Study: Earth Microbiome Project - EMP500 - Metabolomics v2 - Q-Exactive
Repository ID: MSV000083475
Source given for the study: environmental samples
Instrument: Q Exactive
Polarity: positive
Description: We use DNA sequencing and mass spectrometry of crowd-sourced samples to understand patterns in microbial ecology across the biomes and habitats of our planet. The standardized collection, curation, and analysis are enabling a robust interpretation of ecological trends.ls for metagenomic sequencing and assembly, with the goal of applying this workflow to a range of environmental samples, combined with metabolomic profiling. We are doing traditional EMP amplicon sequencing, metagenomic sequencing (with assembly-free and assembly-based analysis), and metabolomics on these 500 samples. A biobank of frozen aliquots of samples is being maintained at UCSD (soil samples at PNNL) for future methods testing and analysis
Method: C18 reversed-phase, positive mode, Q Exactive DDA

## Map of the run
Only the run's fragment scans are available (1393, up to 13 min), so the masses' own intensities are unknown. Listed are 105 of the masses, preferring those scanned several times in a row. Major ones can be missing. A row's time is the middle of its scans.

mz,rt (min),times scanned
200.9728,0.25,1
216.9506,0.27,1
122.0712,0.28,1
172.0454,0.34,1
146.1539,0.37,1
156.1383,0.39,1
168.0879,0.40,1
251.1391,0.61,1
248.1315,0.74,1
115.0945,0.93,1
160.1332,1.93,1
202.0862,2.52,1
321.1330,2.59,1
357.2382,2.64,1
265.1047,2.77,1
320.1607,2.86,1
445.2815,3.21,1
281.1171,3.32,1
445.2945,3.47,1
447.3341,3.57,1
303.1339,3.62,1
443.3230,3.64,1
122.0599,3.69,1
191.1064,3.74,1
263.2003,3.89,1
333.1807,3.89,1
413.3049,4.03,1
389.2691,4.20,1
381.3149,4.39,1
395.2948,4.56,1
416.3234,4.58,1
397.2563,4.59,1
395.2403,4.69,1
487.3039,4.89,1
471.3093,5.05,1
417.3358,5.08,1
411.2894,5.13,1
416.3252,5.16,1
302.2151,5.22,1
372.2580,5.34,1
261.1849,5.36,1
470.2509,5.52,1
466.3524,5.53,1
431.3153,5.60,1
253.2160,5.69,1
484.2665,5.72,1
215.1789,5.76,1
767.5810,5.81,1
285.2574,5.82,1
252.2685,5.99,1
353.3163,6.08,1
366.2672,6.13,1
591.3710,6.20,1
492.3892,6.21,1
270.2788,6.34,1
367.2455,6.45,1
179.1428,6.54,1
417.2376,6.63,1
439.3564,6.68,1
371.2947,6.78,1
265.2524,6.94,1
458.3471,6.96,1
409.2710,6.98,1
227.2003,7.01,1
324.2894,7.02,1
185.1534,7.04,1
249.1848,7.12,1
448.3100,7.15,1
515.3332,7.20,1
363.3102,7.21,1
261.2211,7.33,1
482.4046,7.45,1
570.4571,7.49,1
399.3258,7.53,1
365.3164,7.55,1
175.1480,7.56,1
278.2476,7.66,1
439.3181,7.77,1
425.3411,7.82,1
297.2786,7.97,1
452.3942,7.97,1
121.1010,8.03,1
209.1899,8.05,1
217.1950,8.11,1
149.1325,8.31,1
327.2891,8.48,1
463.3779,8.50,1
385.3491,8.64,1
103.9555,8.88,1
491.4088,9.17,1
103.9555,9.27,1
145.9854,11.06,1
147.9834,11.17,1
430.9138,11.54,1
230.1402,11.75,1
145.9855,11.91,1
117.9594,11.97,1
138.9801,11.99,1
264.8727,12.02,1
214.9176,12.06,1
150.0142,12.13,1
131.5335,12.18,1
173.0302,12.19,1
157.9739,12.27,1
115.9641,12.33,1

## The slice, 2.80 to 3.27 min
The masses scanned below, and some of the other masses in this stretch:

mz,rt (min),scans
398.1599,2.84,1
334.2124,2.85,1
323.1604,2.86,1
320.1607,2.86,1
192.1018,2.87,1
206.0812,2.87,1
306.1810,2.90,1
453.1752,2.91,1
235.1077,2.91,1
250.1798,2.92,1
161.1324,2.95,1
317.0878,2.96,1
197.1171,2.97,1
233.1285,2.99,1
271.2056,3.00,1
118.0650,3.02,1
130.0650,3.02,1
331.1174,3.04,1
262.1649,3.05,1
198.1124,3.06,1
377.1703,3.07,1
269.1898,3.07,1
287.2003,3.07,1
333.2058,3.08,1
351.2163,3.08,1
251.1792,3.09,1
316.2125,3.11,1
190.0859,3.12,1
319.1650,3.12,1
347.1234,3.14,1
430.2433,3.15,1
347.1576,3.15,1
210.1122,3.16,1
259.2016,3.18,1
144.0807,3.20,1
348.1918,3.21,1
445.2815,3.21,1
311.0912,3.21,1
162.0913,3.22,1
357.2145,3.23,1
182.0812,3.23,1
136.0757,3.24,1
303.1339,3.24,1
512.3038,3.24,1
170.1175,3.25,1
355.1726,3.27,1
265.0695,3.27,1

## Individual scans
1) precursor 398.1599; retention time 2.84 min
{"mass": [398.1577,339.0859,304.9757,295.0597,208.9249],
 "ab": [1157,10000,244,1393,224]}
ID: Ion formula C22H24NO6+; adduct and structure open.
Peak assignments: 295.0597: C17H11O5+; 339.0859: C19H15O6+ (loss of C3H9N); 398.1577: precursor

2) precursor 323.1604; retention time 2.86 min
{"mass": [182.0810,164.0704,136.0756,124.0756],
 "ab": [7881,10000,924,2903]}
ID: Best ion formula, uncertain: C16H23N2O5+.
Peak assignments: 124.0756: C7H10NO+; 136.0756: C8H10NO+; 164.0704: C9H10NO2+; 182.0810: C9H12NO3+

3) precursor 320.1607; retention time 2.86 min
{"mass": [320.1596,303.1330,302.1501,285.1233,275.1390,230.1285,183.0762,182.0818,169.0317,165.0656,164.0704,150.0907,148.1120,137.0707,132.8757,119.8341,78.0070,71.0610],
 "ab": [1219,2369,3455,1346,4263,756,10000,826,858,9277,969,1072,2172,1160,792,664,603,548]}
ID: C16H22N3O4+; most likely C16H21N3O4 as [M+H]+. No structure assigned.
Peak assignments: 71.0610: C3H7N2+; 137.0707: C7H9N2O+; 148.1120: C10H14N+; 150.0907: C9H12NO+; 164.0704: C9H10NO2+; 165.0656: C8H9N2O2+; 182.0818: C9H12NO3+; 183.0762: C8H11N2O3+; 230.1285: C13H16N3O+ (loss of C3H6O3); 275.1390: C15H19N2O3+ (loss of CH3NO); 285.1233: C16H17N2O3+ (loss of H2O + NH3); 302.1501: C16H20N3O3+ (loss of H2O); 303.1330: C16H19N2O4+ (loss of NH3); 320.1596: precursor

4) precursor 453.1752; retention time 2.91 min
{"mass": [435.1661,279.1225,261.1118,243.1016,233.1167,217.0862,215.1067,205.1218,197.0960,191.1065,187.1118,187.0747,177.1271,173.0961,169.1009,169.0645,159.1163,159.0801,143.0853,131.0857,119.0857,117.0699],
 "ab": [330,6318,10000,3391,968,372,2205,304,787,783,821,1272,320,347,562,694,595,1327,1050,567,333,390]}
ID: C22H29O10+; most likely C22H28O10 as [M+H]+. No structure assigned.
Peak assignments: 131.0857: C10H11+; 143.0853: C11H11+; 159.0801: C11H11O+; 159.1163: C12H15+; 169.0645: C12H9O+; 169.1009: C13H13+; 187.0747: C12H11O2+; 187.1118: C13H15O+; 191.1065: C12H15O2+; 197.0960: C14H13O+; 215.1067: C14H15O2+; 233.1167: C14H17O3+; 243.1016: C15H15O3+; 261.1118: C15H17O4+; 279.1225: C15H19O5+

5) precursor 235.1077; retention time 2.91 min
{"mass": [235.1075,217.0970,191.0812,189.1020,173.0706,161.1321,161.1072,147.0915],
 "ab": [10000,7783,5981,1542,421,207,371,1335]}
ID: Ion formula C12H15N2O3+; adduct and structure open. Class: Diazanaphthalenes.
Peak assignments: 147.0915: C9H11N2+ (loss of C3H4O3); 161.1072: C10H13N2+ (loss of C2H2O3); 173.0706: C10H9N2O+ (loss of C2H6O2); 189.1020: C11H13N2O+ (loss of CH2O2); 191.0812: C10H11N2O2+ (loss of C2H4O); 217.0970: C12H13N2O2+ (loss of H2O); 235.1075: precursor

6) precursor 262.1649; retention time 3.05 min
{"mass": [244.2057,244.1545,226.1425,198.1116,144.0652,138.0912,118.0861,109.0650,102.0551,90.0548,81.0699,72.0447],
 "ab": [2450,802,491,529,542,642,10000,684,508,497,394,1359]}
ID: C12H24NO5+; most likely C12H23NO5 as [M+H]+. No structure assigned.
Candidates for C12H23NO5 [M+H]+, with the chance of each: CCOC(=O)CCNC(=O)C(O)C(C)(C)C(C)O (in silico), p=12%; other, p=88%
Peak assignments: 72.0447: C3H6NO+; 90.0548: C3H8NO2+; 102.0551: C4H8NO2+; 109.0650: C7H9O+; 118.0861: C5H12NO2+; 138.0912: C8H12NO+; 144.0652: C6H10NO3+; 198.1116: C10H16NO3+; 244.1545: C12H22NO4+ (loss of H2O)

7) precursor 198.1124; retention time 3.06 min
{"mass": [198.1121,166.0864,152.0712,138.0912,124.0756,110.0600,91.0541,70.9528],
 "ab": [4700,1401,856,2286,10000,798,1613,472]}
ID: C10H16NO3+; most likely C10H15NO3 as [M+H]+. No structure assigned.
Peak assignments: 91.0541: C7H7+; 110.0600: C6H8NO+ (loss of C4H8O2); 124.0756: C7H10NO+ (loss of C3H6O2); 138.0912: C8H12NO+ (loss of C2H4O2); 152.0712: C8H10NO2+ (loss of C2H6O); 166.0864: C9H12NO2+ (loss of CH4O); 198.1121: precursor

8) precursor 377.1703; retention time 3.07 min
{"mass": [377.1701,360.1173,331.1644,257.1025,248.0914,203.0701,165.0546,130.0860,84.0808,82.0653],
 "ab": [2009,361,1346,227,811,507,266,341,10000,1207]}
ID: Best ion formula, uncertain: C19H25N2O6+. This ion alone may not settle the call.
Peak assignments: 82.0653: C5H8N+; 84.0808: C5H10N+; 203.0701: C12H11O3+; 248.0914: C13H14NO4+; 331.1644: C18H23N2O4+ (loss of CH2O2); 377.1701: precursor

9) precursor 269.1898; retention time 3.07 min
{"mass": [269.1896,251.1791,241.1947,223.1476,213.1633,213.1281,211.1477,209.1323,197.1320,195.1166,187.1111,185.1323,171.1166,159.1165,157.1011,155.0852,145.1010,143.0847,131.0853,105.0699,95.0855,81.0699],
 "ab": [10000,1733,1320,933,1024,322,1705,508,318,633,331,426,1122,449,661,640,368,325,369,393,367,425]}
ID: Ion formula C19H25O+; adduct and structure open.
Peak assignments: 81.0699: C6H9+; 95.0855: C7H11+; 105.0699: C8H9+; 131.0853: C10H11+; 143.0847: C11H11+; 145.1010: C11H13+; 155.0852: C12H11+; 157.1011: C12H13+; 159.1165: C12H15+; 171.1166: C13H15+ (loss of C6H10O); 185.1323: C14H17+ (loss of C5H8O); 187.1111: C13H15O+ (loss of C6H10); 195.1166: C15H15+ (loss of C4H10O); 197.1320: C15H17+ (loss of C4H8O); 209.1323: C16H17+ (loss of C3H8O); 211.1477: C16H19+ (loss of C3H6O); 213.1281: C15H17O+ (loss of C4H8); 213.1633: C16H21+ (loss of C3H4O); 223.1476: C17H19+ (loss of C2H6O); 241.1947: C18H25+ (loss of CO); 251.1791: C19H23+ (loss of H2O); 269.1896: precursor

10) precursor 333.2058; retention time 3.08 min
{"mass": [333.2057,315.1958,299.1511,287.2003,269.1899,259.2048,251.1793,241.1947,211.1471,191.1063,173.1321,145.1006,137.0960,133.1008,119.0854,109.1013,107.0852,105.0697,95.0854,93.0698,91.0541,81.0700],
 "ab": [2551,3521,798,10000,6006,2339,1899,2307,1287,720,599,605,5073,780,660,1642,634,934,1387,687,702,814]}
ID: Ion formula C20H29O4+; adduct and structure open.
Peak assignments: 81.0700: C6H9+; 91.0541: C7H7+; 93.0698: C7H9+; 95.0854: C7H11+; 105.0697: C8H9+; 107.0852: C8H11+; 109.1013: C8H13+; 119.0854: C9H11+; 133.1008: C10H13+; 137.0960: C9H13O+; 145.1006: C11H13+; 173.1321: C13H17+; 191.1063: C12H15O2+; 211.1471: C16H19+; 241.1947: C18H25+ (loss of C2H4O4); 251.1793: C19H23+; 259.2048: C18H27O+ (loss of C2H2O3); 269.1899: C19H25O+ (loss of CH2O2 + H2O); 287.2003: C19H27O2+ (loss of CH2O2); 315.1958: C20H27O3+ (loss of H2O); 333.2057: precursor

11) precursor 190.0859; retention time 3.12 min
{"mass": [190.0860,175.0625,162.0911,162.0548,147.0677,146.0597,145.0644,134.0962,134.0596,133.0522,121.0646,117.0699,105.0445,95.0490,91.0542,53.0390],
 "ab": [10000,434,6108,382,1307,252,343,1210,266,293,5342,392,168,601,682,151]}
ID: Ion formula C11H12NO2+; adduct and structure open.
Peak assignments: 91.0542: C7H7+ (loss of C4H5NO2); 95.0490: C6H7O+ (loss of C5H5NO); 117.0699: C9H9+ (loss of C2H3NO2); 121.0646: C8H9O+ (loss of C3H3NO); 134.0596: C8H8NO+ (loss of C3H4O); 134.0962: C9H12N+ (loss of C2O2); 145.0644: C10H9O+ (loss of CH3NO); 146.0597: C9H8NO+ (loss of C2H4O); 147.0677: C9H9NO+•; 162.0548: C9H8NO2+ (loss of C2H4); 162.0911: C10H12NO+ (loss of CO); 190.0860: precursor

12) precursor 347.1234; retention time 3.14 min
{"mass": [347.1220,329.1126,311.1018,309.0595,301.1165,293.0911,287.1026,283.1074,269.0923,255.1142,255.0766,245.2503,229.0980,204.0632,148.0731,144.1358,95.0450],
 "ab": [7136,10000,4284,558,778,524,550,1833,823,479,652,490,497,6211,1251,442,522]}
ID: Best ion formula, uncertain: C17H19N2O6+.
Peak assignments: 229.0980: C13H13N2O2+; 255.0766: C14H11N2O3+ (loss of C3H8O3); 269.0923: C15H13N2O3+ (loss of C2H6O3); 283.1074: C16H15N2O3+ (loss of CH2O2 + H2O); 287.1026: C15H15N2O4+ (loss of C2H4O2); 293.0911: C17H13N2O3+ (loss of 3 H2O); 311.1018: C17H15N2O4+ (loss of 2 H2O); 329.1126: C17H17N2O5+ (loss of H2O); 347.1220: precursor

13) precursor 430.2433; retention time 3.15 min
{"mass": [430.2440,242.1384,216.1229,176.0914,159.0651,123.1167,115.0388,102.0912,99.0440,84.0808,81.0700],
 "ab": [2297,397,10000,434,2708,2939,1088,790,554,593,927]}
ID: Ion formula C21H36NO8+; adduct and structure open. Class: Carboxylic acids and derivatives.
Peak assignments: 81.0700: C6H9+; 84.0808: C5H10N+; 99.0440: C5H7O2+; 102.0912: C5H12NO+; 115.0388: C5H7O3+; 123.1167: C9H15+; 159.0651: C7H11O4+; 176.0914: C7H14NO4+; 216.1229: C10H18NO4+; 430.2440: precursor

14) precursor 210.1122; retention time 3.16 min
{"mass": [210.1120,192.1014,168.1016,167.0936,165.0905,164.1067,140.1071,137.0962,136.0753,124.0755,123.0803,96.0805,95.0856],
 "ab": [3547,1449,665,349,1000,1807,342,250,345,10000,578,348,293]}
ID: C11H16NO3+; most likely C11H15NO3 as [M+H]+. No structure assigned.
Peak assignments: 123.0803: C8H11O+ (loss of C3H5NO2); 124.0755: C7H10NO+ (loss of C4H6O2); 164.1067: C10H14NO+ (loss of CH2O2); 165.0905: C10H13O2+ (loss of CH3NO); 168.1016: C9H14NO2+ (loss of C2H2O); 192.1014: C11H14NO2+ (loss of H2O); 210.1120: precursor

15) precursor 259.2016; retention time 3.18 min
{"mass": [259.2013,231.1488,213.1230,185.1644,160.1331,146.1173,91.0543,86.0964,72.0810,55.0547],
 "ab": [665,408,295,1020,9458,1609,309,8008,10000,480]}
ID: C13H27N2O3+; most likely C13H26N2O3 as [M+H]+. No structure assigned. Class: Carboxylic acids and derivatives.
Candidates for C13H26N2O3 [M+H]+, with the chance of each: CCOC(=O)C(NC(=O)C(N)C(C)C)C(C)CC (in silico), p=13%; other, p=87%
Peak assignments: 55.0547: C4H7+; 72.0810: C4H10N+; 86.0964: C5H12N+; 146.1173: C7H16NO2+; 160.1331: C8H18NO2+ (loss of C5H9NO); 185.1644: C10H21N2O+ (loss of C3H6O2); 259.2013: precursor

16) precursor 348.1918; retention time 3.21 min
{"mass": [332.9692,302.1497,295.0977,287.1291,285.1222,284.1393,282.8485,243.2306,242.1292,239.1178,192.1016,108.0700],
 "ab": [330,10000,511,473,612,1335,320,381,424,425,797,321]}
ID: Precursor loses C2H6O to 302.1497. Ranked ion formulas (unconfirmed): C18H26N3O4+, score 0.73. The first would be C18H25N3O4 as [M+H]+. If C18H26N3O4+: assigned ions: 302.1497 C16H20N3O3+, 284.1393 C16H18N3O2+, 242.1292 C14H16N3O+, 239.1178 C15H15N2O+, 192.1016 C11H14NO2+. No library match.

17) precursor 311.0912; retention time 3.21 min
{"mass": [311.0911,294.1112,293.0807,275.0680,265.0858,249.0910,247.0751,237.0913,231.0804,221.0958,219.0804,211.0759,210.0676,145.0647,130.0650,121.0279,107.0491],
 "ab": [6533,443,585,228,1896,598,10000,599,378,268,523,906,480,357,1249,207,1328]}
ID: C18H15O5+; most likely C18H14O5 as [M+H]+. No structure assigned.
Peak assignments: 107.0491: C7H7O+; 211.0759: C14H11O2+; 219.0804: C16H11O+ (loss of C2H4O4); 237.0913: C16H13O2+ (loss of C2H2O3); 247.0751: C17H11O2+ (loss of CH2O2 + H2O); 249.0910: C17H13O2+ (loss of CH2O3); 265.0858: C17H13O3+ (loss of CH2O2); 293.0807: C18H13O4+ (loss of H2O); 311.0911: precursor

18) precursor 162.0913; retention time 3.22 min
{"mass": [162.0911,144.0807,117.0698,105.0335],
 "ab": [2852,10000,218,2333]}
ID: C10H12NO+; most likely C10H11NO as [M+H]+. No structure assigned.
Candidates for C10H11NO [M+H]+, with the chance of each: Indole-3-ethanol, OCCc1c[nH]c2ccccc12, p=33%; Dereplicator Identification - Pediculine, CC1C=C(CO)c2ccncc21, p=9%; other, p=58%
Peak assignments: 105.0335: C7H5O+ (loss of C3H7N); 144.0807: C10H10N+ (loss of H2O); 162.0911: precursor

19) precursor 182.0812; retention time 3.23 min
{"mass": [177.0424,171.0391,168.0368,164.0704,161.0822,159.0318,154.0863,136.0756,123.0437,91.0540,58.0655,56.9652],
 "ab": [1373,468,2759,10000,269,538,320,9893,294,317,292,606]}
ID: C9H12NO3+; most likely C9H11NO3 as [M+H]+. No structure assigned.
Candidates for C9H11NO3 [M+H]+, with the chance of each: Tyrosine, NC(Cc1ccc(O)cc1)C(=O)O, p=13%; other, p=87%
Peak assignments: 136.0756: C8H10NO+ (loss of CH2O2); 164.0704: C9H10NO2+ (loss of H2O)

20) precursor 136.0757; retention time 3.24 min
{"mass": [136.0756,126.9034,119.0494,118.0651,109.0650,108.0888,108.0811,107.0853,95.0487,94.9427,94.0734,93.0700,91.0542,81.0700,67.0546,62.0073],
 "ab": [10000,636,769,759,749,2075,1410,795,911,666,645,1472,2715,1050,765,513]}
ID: Ion formula C8H10NO+; adduct and structure open.
Peak assignments: 67.0546: C5H7+ (loss of C3H3NO); 81.0700: C6H9+ (loss of C2HNO); 91.0542: C7H7+ (loss of CH3NO); 93.0700: C7H9+ (loss of HNCO); 95.0487: C6H7O+ (loss of C2H3N); 108.0811: C7H10N+ (loss of CO); 109.0650: C7H9O+ (loss of HCN); 118.0651: C8H8N+ (loss of H2O); 119.0494: C8H7O+ (loss of NH3); 136.0756: precursor

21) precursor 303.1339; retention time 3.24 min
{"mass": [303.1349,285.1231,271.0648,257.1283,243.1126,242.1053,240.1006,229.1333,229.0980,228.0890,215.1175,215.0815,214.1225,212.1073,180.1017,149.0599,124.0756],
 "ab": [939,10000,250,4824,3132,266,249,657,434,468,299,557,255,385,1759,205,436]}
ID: C16H19N2O4+; most likely C16H18N2O4 as [M+H]+. No structure assigned.
Candidates for C16H18N2O4 [M+H]+, with the chance of each: C=CC1=C(C)C(=CC2=C(C)C(CCC(=O)O)C(=O)N2)NC1=O, p=38%; C=CC1=C(C)C(=O)NC1=CC1=C(C)C(CCC(=O)O)C(=O)N1, p=35%; other, p=27%
Peak assignments: 124.0756: C7H10NO+; 180.1017: C10H14NO2+; 215.0815: C12H11N2O2+ (loss of C4H8O2); 229.0980: C13H13N2O2+ (loss of C3H6O2); 229.1333: C14H17N2O+ (loss of C2H2O3); 243.1126: C14H15N2O2+ (loss of C2H4O2); 257.1283: C15H17N2O2+ (loss of CH2O2); 285.1231: C16H17N2O3+ (loss of H2O); 303.1349: precursor

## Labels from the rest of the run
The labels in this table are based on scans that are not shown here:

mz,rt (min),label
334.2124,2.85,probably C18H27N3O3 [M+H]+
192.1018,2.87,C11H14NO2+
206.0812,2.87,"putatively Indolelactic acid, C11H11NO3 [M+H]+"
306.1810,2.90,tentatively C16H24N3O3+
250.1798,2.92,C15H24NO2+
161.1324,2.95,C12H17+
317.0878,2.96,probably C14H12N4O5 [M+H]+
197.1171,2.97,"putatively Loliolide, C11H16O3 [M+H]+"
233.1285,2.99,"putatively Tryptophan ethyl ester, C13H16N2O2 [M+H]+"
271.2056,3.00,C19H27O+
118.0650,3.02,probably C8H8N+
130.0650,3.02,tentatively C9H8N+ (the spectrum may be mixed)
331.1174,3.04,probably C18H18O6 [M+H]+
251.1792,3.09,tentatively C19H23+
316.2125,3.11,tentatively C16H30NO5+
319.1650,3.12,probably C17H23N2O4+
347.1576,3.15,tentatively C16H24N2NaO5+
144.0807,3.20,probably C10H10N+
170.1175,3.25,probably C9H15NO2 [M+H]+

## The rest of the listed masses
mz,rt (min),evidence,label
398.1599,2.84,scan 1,C22H24NO6+
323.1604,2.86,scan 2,tentatively C16H23N2O5+
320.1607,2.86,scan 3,probably C16H21N3O4 [M+H]+
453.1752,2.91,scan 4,probably C22H28O10 [M+H]+
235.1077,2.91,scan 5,C12H15N2O3+
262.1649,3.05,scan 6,probably C12H23NO5 [M+H]+
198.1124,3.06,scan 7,probably C10H15NO3 [M+H]+
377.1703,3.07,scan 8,tentatively C19H25N2O6+
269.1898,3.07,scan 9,C19H25O+
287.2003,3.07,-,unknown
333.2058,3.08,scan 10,C20H29O4+
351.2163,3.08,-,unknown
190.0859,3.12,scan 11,C11H12NO2+
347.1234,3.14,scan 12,tentatively C17H19N2O6+
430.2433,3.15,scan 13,C21H36NO8+
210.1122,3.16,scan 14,probably C11H15NO3 [M+H]+
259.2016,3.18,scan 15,probably C13H26N2O3 [M+H]+
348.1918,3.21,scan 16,unknown
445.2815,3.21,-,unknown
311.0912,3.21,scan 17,probably C18H14O5 [M+H]+
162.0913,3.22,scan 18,probably C10H11NO [M+H]+
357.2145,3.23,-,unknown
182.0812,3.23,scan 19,probably C9H11NO3 [M+H]+
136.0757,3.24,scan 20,C8H10NO+
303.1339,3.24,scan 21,probably C16H18N2O4 [M+H]+
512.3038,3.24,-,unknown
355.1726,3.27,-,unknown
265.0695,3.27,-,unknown